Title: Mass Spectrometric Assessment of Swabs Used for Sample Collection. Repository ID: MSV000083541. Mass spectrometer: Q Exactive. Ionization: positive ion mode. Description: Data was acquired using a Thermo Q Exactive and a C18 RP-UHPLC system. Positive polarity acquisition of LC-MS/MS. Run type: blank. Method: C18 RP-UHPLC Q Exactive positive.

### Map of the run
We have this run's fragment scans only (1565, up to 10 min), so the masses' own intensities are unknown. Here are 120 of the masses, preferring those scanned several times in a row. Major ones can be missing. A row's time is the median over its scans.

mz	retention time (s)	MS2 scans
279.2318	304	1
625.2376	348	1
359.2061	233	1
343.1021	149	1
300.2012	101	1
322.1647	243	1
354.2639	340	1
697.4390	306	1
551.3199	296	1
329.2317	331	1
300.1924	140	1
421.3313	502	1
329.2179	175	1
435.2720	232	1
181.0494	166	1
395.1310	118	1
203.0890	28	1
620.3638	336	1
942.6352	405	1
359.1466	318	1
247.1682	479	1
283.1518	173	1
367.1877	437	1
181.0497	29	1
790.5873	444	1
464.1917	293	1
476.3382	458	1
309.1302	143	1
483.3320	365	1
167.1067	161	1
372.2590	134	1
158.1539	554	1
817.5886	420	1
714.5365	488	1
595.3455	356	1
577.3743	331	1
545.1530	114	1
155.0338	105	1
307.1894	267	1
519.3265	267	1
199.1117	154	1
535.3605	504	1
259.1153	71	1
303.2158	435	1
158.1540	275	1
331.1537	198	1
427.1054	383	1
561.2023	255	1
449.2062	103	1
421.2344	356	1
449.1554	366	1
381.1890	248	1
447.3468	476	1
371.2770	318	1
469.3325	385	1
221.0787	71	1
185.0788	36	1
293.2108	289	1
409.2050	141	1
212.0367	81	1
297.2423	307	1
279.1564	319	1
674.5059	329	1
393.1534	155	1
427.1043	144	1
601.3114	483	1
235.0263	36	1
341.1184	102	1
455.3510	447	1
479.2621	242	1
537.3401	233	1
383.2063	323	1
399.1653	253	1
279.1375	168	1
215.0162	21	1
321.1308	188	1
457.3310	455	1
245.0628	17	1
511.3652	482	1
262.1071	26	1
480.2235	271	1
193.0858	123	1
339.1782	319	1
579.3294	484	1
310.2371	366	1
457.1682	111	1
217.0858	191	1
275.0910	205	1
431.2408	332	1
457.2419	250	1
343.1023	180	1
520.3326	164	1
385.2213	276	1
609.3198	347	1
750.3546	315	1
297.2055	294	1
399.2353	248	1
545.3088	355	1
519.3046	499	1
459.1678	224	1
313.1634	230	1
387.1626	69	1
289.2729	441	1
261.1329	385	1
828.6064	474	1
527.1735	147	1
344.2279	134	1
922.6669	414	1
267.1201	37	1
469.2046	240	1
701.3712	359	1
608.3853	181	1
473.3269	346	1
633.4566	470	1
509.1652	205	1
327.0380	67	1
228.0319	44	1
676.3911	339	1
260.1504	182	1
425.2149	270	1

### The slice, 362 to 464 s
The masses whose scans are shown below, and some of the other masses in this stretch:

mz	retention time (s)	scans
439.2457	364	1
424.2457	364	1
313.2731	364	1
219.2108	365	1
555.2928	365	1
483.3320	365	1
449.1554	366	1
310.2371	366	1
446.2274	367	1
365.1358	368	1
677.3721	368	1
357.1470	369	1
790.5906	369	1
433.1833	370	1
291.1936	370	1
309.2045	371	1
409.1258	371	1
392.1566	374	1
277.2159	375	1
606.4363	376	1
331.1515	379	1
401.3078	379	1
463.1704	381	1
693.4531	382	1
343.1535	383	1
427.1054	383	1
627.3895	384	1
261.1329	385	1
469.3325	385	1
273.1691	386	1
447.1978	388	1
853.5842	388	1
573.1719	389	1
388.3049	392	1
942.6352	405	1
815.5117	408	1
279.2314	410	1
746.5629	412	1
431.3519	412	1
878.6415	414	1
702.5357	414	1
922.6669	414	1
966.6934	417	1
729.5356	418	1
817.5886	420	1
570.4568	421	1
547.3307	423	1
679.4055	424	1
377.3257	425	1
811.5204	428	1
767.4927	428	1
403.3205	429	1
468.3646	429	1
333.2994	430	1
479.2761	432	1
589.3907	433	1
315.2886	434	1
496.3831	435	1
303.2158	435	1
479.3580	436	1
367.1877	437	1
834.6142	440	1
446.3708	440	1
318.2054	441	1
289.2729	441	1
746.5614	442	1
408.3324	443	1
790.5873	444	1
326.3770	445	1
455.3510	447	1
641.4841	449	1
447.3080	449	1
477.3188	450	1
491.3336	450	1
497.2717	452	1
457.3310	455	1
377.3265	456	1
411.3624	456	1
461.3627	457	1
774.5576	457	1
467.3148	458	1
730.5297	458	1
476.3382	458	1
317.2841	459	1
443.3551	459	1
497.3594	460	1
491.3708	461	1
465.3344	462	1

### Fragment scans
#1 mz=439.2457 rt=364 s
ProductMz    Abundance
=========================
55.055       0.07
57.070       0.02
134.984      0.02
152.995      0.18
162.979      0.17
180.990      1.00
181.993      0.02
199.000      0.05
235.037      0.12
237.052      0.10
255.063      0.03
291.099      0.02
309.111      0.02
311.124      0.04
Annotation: Likely formula C20H39O8P ([M+H]+, ion C20H40O8P+).
Ranked candidates for C20H39O8P [M+H]+:
- CCCCOC(=O)C(CC(=O)OCCCCO)P(=O)(OCCCC)OCCCC (in silico), p=0.12
- CCCCOC(=O)C(CC(=O)OCC(O)CC)P(=O)(OCCCC)OCCCC (in silico), p=0.03
- not listed, p=0.85
Peaks:
- 55.055: C4H7+
- 152.995: C3H6O5P+
- 162.979: C4H4O5P+
- 180.990: C4H6O6P+
- 199.000: C4H8O7P+
- 235.037: C8H12O6P+
- 237.052: C8H14O6P+
- 311.124: C12H24O7P+

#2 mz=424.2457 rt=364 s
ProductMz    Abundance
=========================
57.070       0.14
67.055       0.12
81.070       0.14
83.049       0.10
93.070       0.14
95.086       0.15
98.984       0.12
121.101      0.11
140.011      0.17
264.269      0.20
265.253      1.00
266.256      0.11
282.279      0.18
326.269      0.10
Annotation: Formula candidates: C19H39NO7P+ 0.57. The first would be C19H38NO7P as [M+H]+. Under C19H39NO7P+: assigned ions: 326.269 C19H36NO3+, 282.279 C18H36NO+, 265.253 C18H33O+, 264.269 C18H34N+, 140.011 C2H7NO4P+, 121.101 C9H13+, 98.984 H4O4P+, 95.086 C7H11+, 93.070 C7H9+, 83.049 C5H7O+, 81.070 C6H9+, 67.055 C5H7+, 57.070 C4H9+. Losses from the precursor: H3PO4 to 326.269.

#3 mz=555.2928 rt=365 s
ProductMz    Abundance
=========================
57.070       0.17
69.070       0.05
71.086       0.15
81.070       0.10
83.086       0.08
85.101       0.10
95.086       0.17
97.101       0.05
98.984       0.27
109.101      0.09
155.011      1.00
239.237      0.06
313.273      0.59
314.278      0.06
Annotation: Probably LPI 16:0, C25H49O12P, as [M+H-H2O]+.
Peaks:
- 57.070: C4H9+
- 69.070: C5H9+
- 71.086: C5H11+
- 81.070: C6H9+
- 83.086: C6H11+
- 85.101: C6H13+
- 95.086: C7H11+
- 97.101: C7H13+
- 98.984: H4O4P+
- 109.101: C8H13+
- 155.011: C3H8O5P+
- 239.237: C16H31O+
- 313.273: C19H37O3+

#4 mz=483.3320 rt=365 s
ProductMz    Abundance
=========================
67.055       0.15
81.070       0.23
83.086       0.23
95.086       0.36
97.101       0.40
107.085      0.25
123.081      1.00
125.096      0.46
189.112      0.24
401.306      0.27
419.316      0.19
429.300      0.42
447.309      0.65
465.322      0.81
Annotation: The ion is C27H47O7+. This scan alone may not settle the call.
Peaks:
- 67.055: C5H7+
- 81.070: C6H9+
- 83.086: C6H11+
- 95.086: C7H11+
- 97.101: C7H13+
- 107.085: C8H11+
- 123.081: C8H11O+
- 125.096: C8H13O+
- 189.112: C9H17O4+
- 401.306: C26H41O3+
- 419.316: C26H43O4+ loss of CH2O2 + H2O
- 429.300: C27H41O4+ loss of 3 H2O
- 447.309: C27H43O5+ loss of 2 H2O
- 465.322: C27H45O6+ loss of H2O

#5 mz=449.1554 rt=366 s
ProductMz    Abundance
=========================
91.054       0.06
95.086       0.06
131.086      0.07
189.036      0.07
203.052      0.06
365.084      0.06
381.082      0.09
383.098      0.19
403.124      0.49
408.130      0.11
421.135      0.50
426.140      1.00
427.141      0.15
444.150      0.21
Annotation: By mass alone: 131.086 C10H11+, 95.086 C7H11+, 91.054 C7H7+.

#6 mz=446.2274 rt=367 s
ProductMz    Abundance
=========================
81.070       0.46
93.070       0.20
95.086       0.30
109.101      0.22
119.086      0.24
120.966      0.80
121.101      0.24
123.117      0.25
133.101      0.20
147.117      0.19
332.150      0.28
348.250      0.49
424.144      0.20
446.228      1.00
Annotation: Losses from the precursor: H3PO4 to 348.250. By mass alone: 147.117 C11H15+, 133.101 C10H13+, 123.117 C9H15+, 121.101 C9H13+, 119.086 C9H11+, 109.101 C8H13+, 95.086 C7H11+, 93.070 C7H9+, 81.070 C6H9+.

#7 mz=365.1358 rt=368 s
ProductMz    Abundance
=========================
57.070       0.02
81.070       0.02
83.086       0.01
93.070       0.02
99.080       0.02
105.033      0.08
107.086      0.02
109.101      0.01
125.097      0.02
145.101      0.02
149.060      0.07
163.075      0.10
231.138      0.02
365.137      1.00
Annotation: [M+Na]+ of C20H22O5; best candidate, uncertain: Di(propylene glycol) dibenzoate, CC(COCC(C)OC(=O)c1ccccc1)OC(=O)c1ccccc1.
Ranked candidates for C20H22O5 [M+Na]+:
- Di(propylene glycol) dibenzoate, CC(COCC(C)OC(=O)c1ccccc1)OC(=O)c1ccccc1, p=0.50
- 3-(3-benzoyloxypropoxy)propyl benzoate, O=C(OCCCOCCCOC(=O)c1ccccc1)c1ccccc1, p=0.07
- not listed, p=0.43
Peaks:
- 57.070: C4H9+
- 81.070: C6H9+
- 83.086: C6H11+
- 93.070: C7H9+
- 99.080: C6H11O+
- 105.033: C7H5O+
- 107.086: C8H11+
- 109.101: C8H13+
- 125.097: C8H13O+
- 145.101: C11H13+
- 149.060: C9H9O2+
- 163.075: C10H11O2+
- 231.138: C15H19O2+
- 365.137: precursor

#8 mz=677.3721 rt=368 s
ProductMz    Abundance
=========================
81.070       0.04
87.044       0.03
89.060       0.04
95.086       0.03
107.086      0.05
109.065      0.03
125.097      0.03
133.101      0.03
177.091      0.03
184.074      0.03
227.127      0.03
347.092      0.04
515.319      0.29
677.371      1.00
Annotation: Formula candidates: C31H58NaO14+ 0.31. Losses from the precursor: C6H10O5 to 515.319. By mass alone: 133.101 C10H13+, 125.097 C8H13O+, 109.065 C7H9O+, 107.086 C8H11+, 95.086 C7H11+, 89.060 C4H9O2+, 87.044 C4H7O2+, 81.070 C6H9+.

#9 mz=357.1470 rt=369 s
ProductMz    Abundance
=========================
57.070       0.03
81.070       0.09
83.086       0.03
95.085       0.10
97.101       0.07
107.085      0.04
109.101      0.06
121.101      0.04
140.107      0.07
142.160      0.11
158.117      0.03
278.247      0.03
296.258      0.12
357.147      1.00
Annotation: By mass alone: 158.117 C8H16NO2+, 142.160 C9H20N+, 140.107 C8H14NO+, 121.101 C9H13+, 109.101 C8H13+, 107.085 C8H11+, 97.101 C7H13+, 95.085 C7H11+, 83.086 C6H11+, 81.070 C6H9+, 57.070 C4H9+.

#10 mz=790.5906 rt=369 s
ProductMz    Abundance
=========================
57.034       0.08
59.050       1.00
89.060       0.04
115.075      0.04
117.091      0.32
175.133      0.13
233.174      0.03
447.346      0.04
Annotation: Likely CC(O)COC(C)COC(C)COC(C)COC(C)COC(C)COC(C)COC(C)COC(C)COC(C)COC(C)COC(C)COC(C)CO (C39H80O14, [M+NH4]+). Class: Organooxygen compounds.
Ranked candidates for C39H80O14 [M+NH4]+:
- CC(O)COC(C)COC(C)COC(C)COC(C)COC(C)COC(C)COC(C)COC(C)COC(C)COC(C)COC(C)COC(C)CO, p=0.77
- not listed, p=0.23
Peaks:
- 57.034: C3H5O+
- 59.050: C3H7O+
- 89.060: C4H9O2+ from *COC(C)CO
- 115.075: C6H11O2+
- 117.091: C6H13O2+
- 175.133: C9H19O3+

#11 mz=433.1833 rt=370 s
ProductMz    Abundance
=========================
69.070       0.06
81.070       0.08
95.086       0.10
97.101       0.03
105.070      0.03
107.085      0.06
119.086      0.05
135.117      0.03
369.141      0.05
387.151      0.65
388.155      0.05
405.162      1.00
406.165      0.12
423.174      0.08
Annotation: By mass alone: 119.086 C9H11+, 107.085 C8H11+, 95.086 C7H11+, 81.070 C6H9+, 69.070 C5H9+.

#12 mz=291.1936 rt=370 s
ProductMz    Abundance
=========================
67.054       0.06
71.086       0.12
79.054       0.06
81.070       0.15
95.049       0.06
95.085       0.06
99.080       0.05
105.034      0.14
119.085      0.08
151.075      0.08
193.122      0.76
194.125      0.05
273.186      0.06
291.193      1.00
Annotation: Formula candidates: C16H28NaO3+ 0.08. By mass alone: 119.085 C9H11+, 99.080 C6H11O+, 95.085 C7H11+, 95.049 C6H7O+, 81.070 C6H9+, 79.054 C6H7+, 71.086 C5H11+, 67.054 C5H7+.

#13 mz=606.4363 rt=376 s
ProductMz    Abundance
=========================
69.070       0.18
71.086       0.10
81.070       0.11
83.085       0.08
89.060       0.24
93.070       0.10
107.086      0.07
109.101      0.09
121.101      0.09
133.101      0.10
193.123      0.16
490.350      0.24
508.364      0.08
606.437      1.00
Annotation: Best ion formula, uncertain: C35H60NO7+. This scan alone may not settle the call.
Peaks:
- 69.070: C5H9+
- 71.086: C5H11+
- 81.070: C6H9+
- 83.085: C6H11+
- 93.070: C7H9+
- 107.086: C8H11+
- 109.101: C8H13+
- 121.101: C9H13+
- 133.101: C10H13+
- 508.364: C29H50NO6+ loss of C6H10O
- 606.437: precursor

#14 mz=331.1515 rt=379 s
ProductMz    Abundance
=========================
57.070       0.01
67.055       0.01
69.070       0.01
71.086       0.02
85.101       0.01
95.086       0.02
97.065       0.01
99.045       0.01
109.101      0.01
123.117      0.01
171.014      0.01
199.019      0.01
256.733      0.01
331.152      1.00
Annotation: Best ion formula, uncertain: C17H24NaO5+.
Peaks:
- 57.070: C4H9+
- 67.055: C5H7+
- 69.070: C5H9+
- 71.086: C5H11+
- 85.101: C6H13+
- 95.086: C7H11+
- 97.065: C6H9O+
- 99.045: C5H7O2+
- 109.101: C8H13+
- 123.117: C9H15+
- 331.152: precursor

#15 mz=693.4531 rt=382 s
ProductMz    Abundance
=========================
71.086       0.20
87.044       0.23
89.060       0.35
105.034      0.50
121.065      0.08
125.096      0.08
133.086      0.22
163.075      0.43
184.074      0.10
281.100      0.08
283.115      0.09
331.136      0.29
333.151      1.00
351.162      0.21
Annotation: By mass alone: 133.086 C6H13O3+, 125.096 C8H13O+, 89.060 C4H9O2+, 87.044 C4H7O2+, 71.086 C5H11+.

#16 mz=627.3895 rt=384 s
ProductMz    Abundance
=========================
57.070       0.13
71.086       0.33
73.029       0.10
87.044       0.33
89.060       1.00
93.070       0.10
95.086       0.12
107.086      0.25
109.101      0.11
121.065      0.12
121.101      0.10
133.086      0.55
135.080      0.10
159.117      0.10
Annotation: Formula candidates: C37H55O8+ 0.59. The first would be C37H54O8 as [M+H]+. Under C37H55O8+: assigned ions: 159.117 C12H15+, 135.080 C9H11O+, 121.101 C9H13+, 121.065 C8H9O+, 109.101 C8H13+, 107.086 C8H11+, 95.086 C7H11+, 93.070 C7H9+, 87.044 C4H7O2+, 73.029 C3H5O2+, 71.086 C5H11+, 57.070 C4H9+.

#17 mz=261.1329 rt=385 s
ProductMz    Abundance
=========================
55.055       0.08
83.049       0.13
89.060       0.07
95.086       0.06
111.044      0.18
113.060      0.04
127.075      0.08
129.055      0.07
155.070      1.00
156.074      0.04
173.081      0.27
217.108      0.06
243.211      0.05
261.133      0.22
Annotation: Reads as magnesium adduct ion (MgC12H19N3O2+).

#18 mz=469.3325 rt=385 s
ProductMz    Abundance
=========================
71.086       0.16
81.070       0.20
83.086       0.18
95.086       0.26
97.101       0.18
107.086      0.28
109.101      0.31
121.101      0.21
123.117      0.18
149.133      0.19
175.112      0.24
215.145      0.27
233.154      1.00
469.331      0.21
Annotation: Tentatively 3-oxoglycyrrhetinic acid, CC1(C(=O)O)CCC2(C)CCC3(C)C(=CC(=O)C4C5(C)CCC(=O)C(C)(C)C5CCC43C)C2C1 or a related isomer (C30H44O4, [M+H]+). Class: Prenol lipids.
Ranked candidates for C30H44O4 [M+H]+:
- 3-oxoglycyrrhetinic acid, CC1(C(=O)O)CCC2(C)CCC3(C)C(=CC(=O)C4C5(C)CCC(=O)C(C)(C)C5CCC43C)C2C1, p=0.42
- CC1(C(=O)O)CCC2(C)CCC3(C)C(=CC(=O)C4C5(C)CC6OC6C(C)(C)C5CCC43C)C2C1, p=0.13
- Isoglabrolide, CC12CCC3(C)CCC4(C)C(=CC(=O)C5C6(C)CCC(O)C(C)(C)C6CCC54C)C3(C1)OC2=O, p=0.07
- CC1CCC2(C(=O)O)CCC3(C)C(=CC(=O)C4C5(C)CC6OC6C(C)(C)C5CCC43C)C2C1C, p=0.06
- Glabrolide, CC12CC(OC1=O)C1(C)CCC3(C)C(=CC(=O)C4C5(C)CCC(O)C(C)(C)C5CCC43C)C1C2, p=0.06
- not listed, p=0.26
Peaks:
- 71.086: C5H11+
- 81.070: C6H9+
- 83.086: C6H11+
- 95.086: C7H11+
- 97.101: C7H13+
- 107.086: C8H11+
- 109.101: C8H13+
- 121.101: C9H13+
- 123.117: C9H15+
- 149.133: C11H17+
- 175.112: C12H15O+
- 233.154: C15H21O2+
- 469.331: precursor

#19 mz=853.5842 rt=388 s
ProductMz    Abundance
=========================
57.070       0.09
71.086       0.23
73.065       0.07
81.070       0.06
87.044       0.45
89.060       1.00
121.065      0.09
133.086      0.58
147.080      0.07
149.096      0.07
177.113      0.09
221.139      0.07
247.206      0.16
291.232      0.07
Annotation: [M+Na]+ of C42H86O15; best candidate, uncertain: CC(O)COC(C)COC(C)COC(C)COC(C)COC(C)COC(C)COC(C)COC(C)COC(C)COC(C)COC(C)COC(C)COC(C)CO. This ion alone may not settle the call.
Peaks:
- 57.070: C4H9+
- 71.086: C5H11+
- 73.065: C4H9O+
- 81.070: C6H9+
- 87.044: C4H7O2+
- 89.060: C4H9O2+
- 121.065: C8H9O+
- 133.086: C6H13O3+
- 147.080: C10H11O+
- 149.096: C10H13O+
- 177.113: C8H17O4+
- 221.139: C10H21O5+
- 247.206: C17H27O+
- 291.232: C19H31O2+

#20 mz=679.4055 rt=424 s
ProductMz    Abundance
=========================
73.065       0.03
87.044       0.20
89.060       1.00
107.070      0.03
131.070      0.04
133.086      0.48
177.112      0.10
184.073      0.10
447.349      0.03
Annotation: Formula candidates: C37H59O11+ 0.66. The first would be C37H58O11 as [M+H]+. Under C37H59O11+: fragment formulas: 131.070 C6H11O3+, 87.044 C4H7O2+.

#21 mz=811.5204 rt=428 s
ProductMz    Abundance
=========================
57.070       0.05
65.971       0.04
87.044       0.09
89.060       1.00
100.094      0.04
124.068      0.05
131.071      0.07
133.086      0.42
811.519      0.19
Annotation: By mass alone: 133.086 C6H13O3+, 131.071 C6H11O3+, 89.060 C4H9O2+, 87.044 C4H7O2+.

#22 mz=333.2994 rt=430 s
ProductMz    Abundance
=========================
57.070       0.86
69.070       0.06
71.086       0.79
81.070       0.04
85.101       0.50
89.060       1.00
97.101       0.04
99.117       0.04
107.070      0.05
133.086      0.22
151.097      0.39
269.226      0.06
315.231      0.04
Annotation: Tentatively 2-[2-(2-tridecoxyethoxy)ethoxy]ethanol, CCCCCCCCCCCCCOCCOCCOCCO or a related isomer (C19H40O4, [M+H]+). Class: Organooxygen compounds.
Peaks:
- 57.070: C4H9+
- 69.070: C5H9+
- 71.086: C5H11+
- 81.070: C6H9+
- 85.101: C6H13+
- 107.070: C4H11O3+
- 151.097: C6H15O4+

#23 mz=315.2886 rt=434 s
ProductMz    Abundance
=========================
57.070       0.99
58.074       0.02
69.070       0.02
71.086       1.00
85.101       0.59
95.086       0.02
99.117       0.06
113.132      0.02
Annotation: Appears at about the same time as scan 22, and together they fit one molecule, C19H40O4, as [M+H]+ there and [M+H-H2O]+ here. The ion is then C19H39O3+.
Peaks:
- 57.070: C4H9+
- 71.086: C5H11+
- 85.101: C6H13+
- 99.117: C7H15+

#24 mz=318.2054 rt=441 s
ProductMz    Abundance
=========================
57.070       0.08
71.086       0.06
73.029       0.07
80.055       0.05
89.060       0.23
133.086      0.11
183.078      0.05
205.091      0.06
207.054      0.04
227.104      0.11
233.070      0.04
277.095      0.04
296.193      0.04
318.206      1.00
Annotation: Best ion formula, uncertain: C19H28NO3+.
Peaks:
- 57.070: C4H9+
- 71.086: C5H11+
- 73.029: C3H5O2+
- 318.206: precursor

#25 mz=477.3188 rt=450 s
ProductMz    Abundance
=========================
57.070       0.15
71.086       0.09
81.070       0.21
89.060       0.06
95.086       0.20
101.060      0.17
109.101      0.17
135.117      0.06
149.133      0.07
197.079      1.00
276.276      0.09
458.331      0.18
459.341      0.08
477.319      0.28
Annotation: Best ion formula, uncertain: C26H46NaO6+.
Peaks:
- 57.070: C4H9+
- 71.086: C5H11+
- 81.070: C6H9+
- 95.086: C7H11+
- 101.060: C5H9O2+
- 109.101: C8H13+
- 135.117: C10H15+
- 149.133: C11H17+
- 197.079: C8H14NaO4+
- 477.319: precursor

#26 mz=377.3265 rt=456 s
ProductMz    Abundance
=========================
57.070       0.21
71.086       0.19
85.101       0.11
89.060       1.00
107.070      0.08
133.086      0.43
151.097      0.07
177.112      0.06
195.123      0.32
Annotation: Tentatively 2-[2-[2-(2-tridecoxyethoxy)ethoxy]ethoxy]ethanol, CCCCCCCCCCCCCOCCOCCOCCOCCO or a related isomer (C21H44O5, [M+H]+). Class: Organooxygen compounds.
Peaks:
- 57.070: C4H9+
- 71.086: C5H11+
- 85.101: C6H13+
- 107.070: C4H11O3+
- 151.097: C6H15O4+
- 195.123: C8H19O5+

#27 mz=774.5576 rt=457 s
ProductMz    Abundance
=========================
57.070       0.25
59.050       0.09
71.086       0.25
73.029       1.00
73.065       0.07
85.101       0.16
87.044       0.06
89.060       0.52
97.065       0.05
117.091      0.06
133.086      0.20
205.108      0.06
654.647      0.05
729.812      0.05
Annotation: Best ion formula, uncertain: C38H80NO14+.
Ranked candidates for C38H76O14 [M+NH4]+:
- CCCCCCCCCCCCCOCCOCCOCCOCCOCCOCCOCCOCCOCCOCCOCCOCCOC=O (in silico), p=0.08
- CCCCCCCCCCCCCOCCOCCOCCOCCOCCOCCOCCOCCOCCOCCOCCOCCC(=O)O, p=0.04
- not listed, p=0.88
Peaks:
- 57.070: C4H9+
- 59.050: C3H7O+
- 71.086: C5H11+
- 73.029: C3H5O2+
- 73.065: C4H9O+
- 85.101: C6H13+
- 87.044: C4H7O2+
- 89.060: C4H9O2+
- 97.065: C6H9O+
- 117.091: C6H13O2+
- 133.086: C6H13O3+
- 205.108: C9H17O5+

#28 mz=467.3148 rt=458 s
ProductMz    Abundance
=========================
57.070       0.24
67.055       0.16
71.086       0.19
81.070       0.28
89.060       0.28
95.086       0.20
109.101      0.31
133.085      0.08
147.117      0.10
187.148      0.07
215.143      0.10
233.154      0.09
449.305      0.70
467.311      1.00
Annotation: Best ion formula, uncertain: C28H44NaO4+.
Peaks:
- 57.070: C4H9+
- 67.055: C5H7+
- 71.086: C5H11+
- 81.070: C6H9+
- 95.086: C7H11+
- 109.101: C8H13+
- 147.117: C11H15+
- 187.148: C14H19+
- 215.143: C15H19O+
- 233.154: C15H21O2+
- 449.305: C28H42NaO3+ loss of H2O
- 467.311: precursor

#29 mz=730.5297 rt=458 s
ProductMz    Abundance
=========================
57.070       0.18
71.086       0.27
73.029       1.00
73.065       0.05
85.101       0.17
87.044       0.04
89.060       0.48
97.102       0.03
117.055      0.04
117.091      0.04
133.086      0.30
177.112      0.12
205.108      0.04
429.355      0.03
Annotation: Formula candidates: C36H76NO13+ 0.52. The first would be C36H72O13 as [M+NH4]+. Under C36H76NO13+: assigned ions: 177.112 C8H17O4+, 133.086 C6H13O3+, 117.091 C6H13O2+, 89.060 C4H9O2+, 85.101 C6H13+, 73.065 C4H9O+, 73.029 C3H5O2+, 71.086 C5H11+, 57.070 C4H9+.

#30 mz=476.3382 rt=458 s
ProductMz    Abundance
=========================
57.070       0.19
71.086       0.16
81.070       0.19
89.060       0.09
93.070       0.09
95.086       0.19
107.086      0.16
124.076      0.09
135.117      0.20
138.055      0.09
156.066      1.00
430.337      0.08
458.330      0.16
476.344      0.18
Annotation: Formula candidates: C28H46NO5+ 0.74; C25H50NO5S+ 0.26. Under C28H46NO5+: fragments: 156.066 C7H10NO3+, 138.055 C7H8NO2+, 135.117 C10H15+, 124.076 C7H10NO+, 107.086 C8H11+, 95.086 C7H11+, 93.070 C7H9+, 81.070 C6H9+, 71.086 C5H11+, 57.070 C4H9+.

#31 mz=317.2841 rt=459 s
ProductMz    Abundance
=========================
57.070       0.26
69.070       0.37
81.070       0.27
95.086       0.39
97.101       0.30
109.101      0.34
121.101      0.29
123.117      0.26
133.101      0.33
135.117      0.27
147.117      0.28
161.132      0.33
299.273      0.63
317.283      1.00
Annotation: The ion is C22H37O+.
Ranked candidates for C22H36O [M+H]+:
- CC(=O)C1(C)CCC2C3CCC4CCCCC4(C)C3CCC21C, p=0.10
- CCC1CCC2C3CCC4CC(=O)C(C)CC4(C)C3CCC12C, p=0.08
- not listed, p=0.82
Peaks:
- 57.070: C4H9+
- 69.070: C5H9+
- 81.070: C6H9+
- 95.086: C7H11+
- 97.101: C7H13+
- 109.101: C8H13+
- 121.101: C9H13+
- 123.117: C9H15+
- 133.101: C10H13+
- 135.117: C10H15+
- 147.117: C11H15+
- 161.132: C12H17+
- 299.273: C22H35+ loss of H2O
- 317.283: precursor

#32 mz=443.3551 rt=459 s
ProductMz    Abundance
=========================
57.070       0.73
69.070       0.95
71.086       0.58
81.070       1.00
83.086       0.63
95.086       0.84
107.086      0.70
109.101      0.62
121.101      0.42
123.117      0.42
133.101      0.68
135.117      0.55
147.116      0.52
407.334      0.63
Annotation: Formula candidates: C26H51O3S+ 0.66. Under C26H51O3S+: fragment formulas: 407.334 C26H47OS+, 147.116 C11H15+, 135.117 C10H15+, 133.101 C10H13+, 123.117 C9H15+, 121.101 C9H13+, 109.101 C8H13+, 107.086 C8H11+, 95.086 C7H11+, 83.086 C6H11+, 81.070 C6H9+, 71.086 C5H11+, 69.070 C5H9+, 57.070 C4H9+. Losses from the precursor: 2 H2O to 407.334.

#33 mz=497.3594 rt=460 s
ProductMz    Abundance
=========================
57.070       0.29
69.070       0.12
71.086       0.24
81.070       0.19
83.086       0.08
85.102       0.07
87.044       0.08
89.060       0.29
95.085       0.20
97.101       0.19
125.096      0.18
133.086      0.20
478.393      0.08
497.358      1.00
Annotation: Likely formula C30H50O4 ([M+Na]+, ion C30H50NaO4+).
Peaks:
- 57.070: C4H9+
- 69.070: C5H9+
- 71.086: C5H11+
- 81.070: C6H9+
- 83.086: C6H11+
- 85.102: C6H13+
- 87.044: C4H7O2+
- 95.085: C7H11+
- 97.101: C7H13+
- 125.096: C8H13O+
- 497.358: precursor

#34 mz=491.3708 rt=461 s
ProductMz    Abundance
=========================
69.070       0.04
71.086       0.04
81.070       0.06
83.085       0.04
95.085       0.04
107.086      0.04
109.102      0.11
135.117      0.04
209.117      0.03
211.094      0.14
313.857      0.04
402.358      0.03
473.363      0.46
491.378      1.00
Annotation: By mass alone: 135.117 C10H15+, 109.102 C8H13+, 107.086 C8H11+, 95.085 C7H11+, 83.085 C6H11+, 81.070 C6H9+, 71.086 C5H11+, 69.070 C5H9+.

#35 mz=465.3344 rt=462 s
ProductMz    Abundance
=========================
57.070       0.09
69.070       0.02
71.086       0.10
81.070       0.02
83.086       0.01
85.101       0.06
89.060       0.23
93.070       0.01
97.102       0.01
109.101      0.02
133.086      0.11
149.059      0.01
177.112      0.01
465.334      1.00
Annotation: Best ion formula, uncertain: C29H46NaO3+. This scan alone may not settle the call.
Ranked candidates for C29H46O3 [M+Na]+:
- Testosterone decanoate, CCCCCCCCCC(=O)OC1CCC2C3CCC4=CC(=O)CCC4(C)C3CCC12C, p=0.06
- CC(=O)Oc1cc(C)c2c(c1)C=CC(C)(CCCC(C)CCCC(C)CCCC(C)C)O2, p=0.03
- Nandrolone undecanoate, CCCCCCCCCCC(=O)OC1CCC2C3CCC4=CC(=O)CCC4C3CCC12C, p=0.03
- not listed, p=0.88
Peaks:
- 57.070: C4H9+
- 69.070: C5H9+
- 71.086: C5H11+
- 81.070: C6H9+
- 83.086: C6H11+
- 85.101: C6H13+
- 93.070: C7H9+
- 97.102: C7H13+
- 109.101: C8H13+
- 149.059: C9H9O2+
- 465.334: precursor

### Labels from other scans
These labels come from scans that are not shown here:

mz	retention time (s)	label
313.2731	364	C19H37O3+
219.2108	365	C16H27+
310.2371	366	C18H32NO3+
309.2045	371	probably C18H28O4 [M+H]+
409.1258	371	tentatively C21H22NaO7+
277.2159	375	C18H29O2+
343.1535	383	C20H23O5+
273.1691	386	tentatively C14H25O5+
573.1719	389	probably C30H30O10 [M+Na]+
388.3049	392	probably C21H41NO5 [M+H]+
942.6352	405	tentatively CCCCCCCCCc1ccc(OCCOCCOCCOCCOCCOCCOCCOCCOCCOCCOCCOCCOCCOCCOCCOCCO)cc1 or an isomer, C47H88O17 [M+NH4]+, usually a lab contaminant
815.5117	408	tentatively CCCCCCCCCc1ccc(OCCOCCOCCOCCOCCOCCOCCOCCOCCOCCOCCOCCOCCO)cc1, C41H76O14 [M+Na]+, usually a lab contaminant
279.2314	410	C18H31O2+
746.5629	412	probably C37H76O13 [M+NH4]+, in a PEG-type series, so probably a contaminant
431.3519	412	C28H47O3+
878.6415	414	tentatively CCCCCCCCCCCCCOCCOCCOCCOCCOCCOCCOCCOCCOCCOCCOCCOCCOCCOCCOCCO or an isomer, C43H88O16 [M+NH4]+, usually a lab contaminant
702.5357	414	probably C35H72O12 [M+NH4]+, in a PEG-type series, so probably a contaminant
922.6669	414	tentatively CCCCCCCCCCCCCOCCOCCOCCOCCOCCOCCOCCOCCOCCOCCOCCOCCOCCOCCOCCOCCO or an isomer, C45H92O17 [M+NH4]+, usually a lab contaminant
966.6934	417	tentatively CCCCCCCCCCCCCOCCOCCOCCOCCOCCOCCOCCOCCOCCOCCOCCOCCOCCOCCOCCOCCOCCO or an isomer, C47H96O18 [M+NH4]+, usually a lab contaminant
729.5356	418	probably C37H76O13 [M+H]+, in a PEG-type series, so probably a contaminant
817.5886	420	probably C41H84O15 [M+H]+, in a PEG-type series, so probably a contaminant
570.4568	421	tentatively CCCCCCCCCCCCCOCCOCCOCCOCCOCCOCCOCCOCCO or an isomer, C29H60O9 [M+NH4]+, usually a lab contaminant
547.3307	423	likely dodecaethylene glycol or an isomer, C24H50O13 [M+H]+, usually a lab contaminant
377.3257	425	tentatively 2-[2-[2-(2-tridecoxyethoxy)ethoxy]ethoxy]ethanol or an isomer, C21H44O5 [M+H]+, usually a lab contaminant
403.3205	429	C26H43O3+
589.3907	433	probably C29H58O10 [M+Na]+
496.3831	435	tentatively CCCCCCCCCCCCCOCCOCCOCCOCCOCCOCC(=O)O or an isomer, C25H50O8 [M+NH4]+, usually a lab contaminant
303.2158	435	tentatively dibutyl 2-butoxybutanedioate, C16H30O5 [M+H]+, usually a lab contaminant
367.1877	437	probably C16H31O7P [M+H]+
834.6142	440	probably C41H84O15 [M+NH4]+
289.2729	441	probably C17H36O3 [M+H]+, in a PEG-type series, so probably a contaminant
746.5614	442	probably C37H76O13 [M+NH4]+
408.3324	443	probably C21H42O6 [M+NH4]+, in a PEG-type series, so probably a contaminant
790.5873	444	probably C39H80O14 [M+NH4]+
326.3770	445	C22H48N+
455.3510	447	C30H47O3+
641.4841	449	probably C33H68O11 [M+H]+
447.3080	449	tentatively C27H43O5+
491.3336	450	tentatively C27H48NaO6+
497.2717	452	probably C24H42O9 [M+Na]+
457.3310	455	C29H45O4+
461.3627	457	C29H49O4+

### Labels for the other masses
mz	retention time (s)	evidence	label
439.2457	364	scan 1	probably C20H39O8P [M+H]+
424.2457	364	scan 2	no label
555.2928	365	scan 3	likely LPI 16:0, C25H49O12P [M+H-H2O]+
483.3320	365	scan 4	probably C27H47O7+
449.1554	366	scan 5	no label
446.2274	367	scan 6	no label
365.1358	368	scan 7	tentatively Di(propylene glycol) dibenzoate, C20H22O5 [M+Na]+, usually a lab contaminant
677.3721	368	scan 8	no label
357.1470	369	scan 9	no label
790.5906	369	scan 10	likely CC(O)COC(C)COC(C)COC(C)COC(C)COC(C)COC(C)COC(C)COC(C)COC(C)COC(C)COC(C)COC(C)CO, C39H80O14 [M+NH4]+, usually a lab contaminant
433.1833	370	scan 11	no label
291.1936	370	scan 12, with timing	probably [M+H-H2O]+ of the molecule that gives 309.2045 (C18H28O4)
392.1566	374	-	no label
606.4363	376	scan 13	tentatively C35H60NO7+
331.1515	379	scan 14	tentatively C17H24NaO5+
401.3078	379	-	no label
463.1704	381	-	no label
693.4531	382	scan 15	no label
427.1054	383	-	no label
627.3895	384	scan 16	no label
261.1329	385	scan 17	probably a magnesium adduct ion
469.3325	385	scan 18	tentatively 3-oxoglycyrrhetinic acid or an isomer, C30H44O4 [M+H]+
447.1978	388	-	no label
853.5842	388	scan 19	tentatively CC(O)COC(C)COC(C)COC(C)COC(C)COC(C)COC(C)COC(C)COC(C)COC(C)COC(C)COC(C)COC(C)COC(C)CO, C42H86O15 [M+Na]+, usually a lab contaminant
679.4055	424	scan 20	no label
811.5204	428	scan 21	no label
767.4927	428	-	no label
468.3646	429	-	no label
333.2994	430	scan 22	tentatively 2-[2-(2-tridecoxyethoxy)ethoxy]ethanol or an isomer, C19H40O4 [M+H]+, usually a lab contaminant
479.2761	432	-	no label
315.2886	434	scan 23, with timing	probably [M+H-H2O]+ of the molecule that gives 333.2994 (tentatively 2-[2-(2-tridecoxyethoxy)ethoxy]ethanol or an isomer), usually a lab contaminant
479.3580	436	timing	probably [M+H]+ of the molecule that gives 496.3831 (tentatively CCCCCCCCCCCCCOCCOCCOCCOCCOCCOCC(=O)O or an isomer), usually a lab contaminant
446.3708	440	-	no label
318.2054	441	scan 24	tentatively C19H28NO3+
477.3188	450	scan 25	tentatively C26H46NaO6+
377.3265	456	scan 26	tentatively 2-[2-[2-(2-tridecoxyethoxy)ethoxy]ethoxy]ethanol or an isomer, C21H44O5 [M+H]+, usually a lab contaminant
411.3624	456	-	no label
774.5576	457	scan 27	tentatively C38H80NO14+
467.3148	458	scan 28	tentatively C28H44NaO4+
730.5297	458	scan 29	no label
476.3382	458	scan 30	no label
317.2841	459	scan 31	C22H37O+
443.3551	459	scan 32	no label
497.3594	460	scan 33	probably C30H50O4 [M+Na]+
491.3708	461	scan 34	no label
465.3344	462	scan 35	tentatively C29H46NaO3+

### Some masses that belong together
- At 371 s, 2 masses probably come from one molecule, C18H28O4: 309.2045 [M+H]+ and 291.1936 [M+H-H2O]+.
- At 430 s, 2 masses probably come from one molecule, tentatively 2-[2-(2-tridecoxyethoxy)ethoxy]ethanol or an isomer (C19H40O4), usually a lab contaminant: 333.2994 [M+H]+ and 315.2886 [M+H-H2O]+.
- At 435 s, 2 masses probably come from one molecule, tentatively CCCCCCCCCCCCCOCCOCCOCCOCCOCCOCC(=O)O or an isomer (C25H50O8), usually a lab contaminant: 496.3831 [M+NH4]+ and 479.3580 [M+H]+.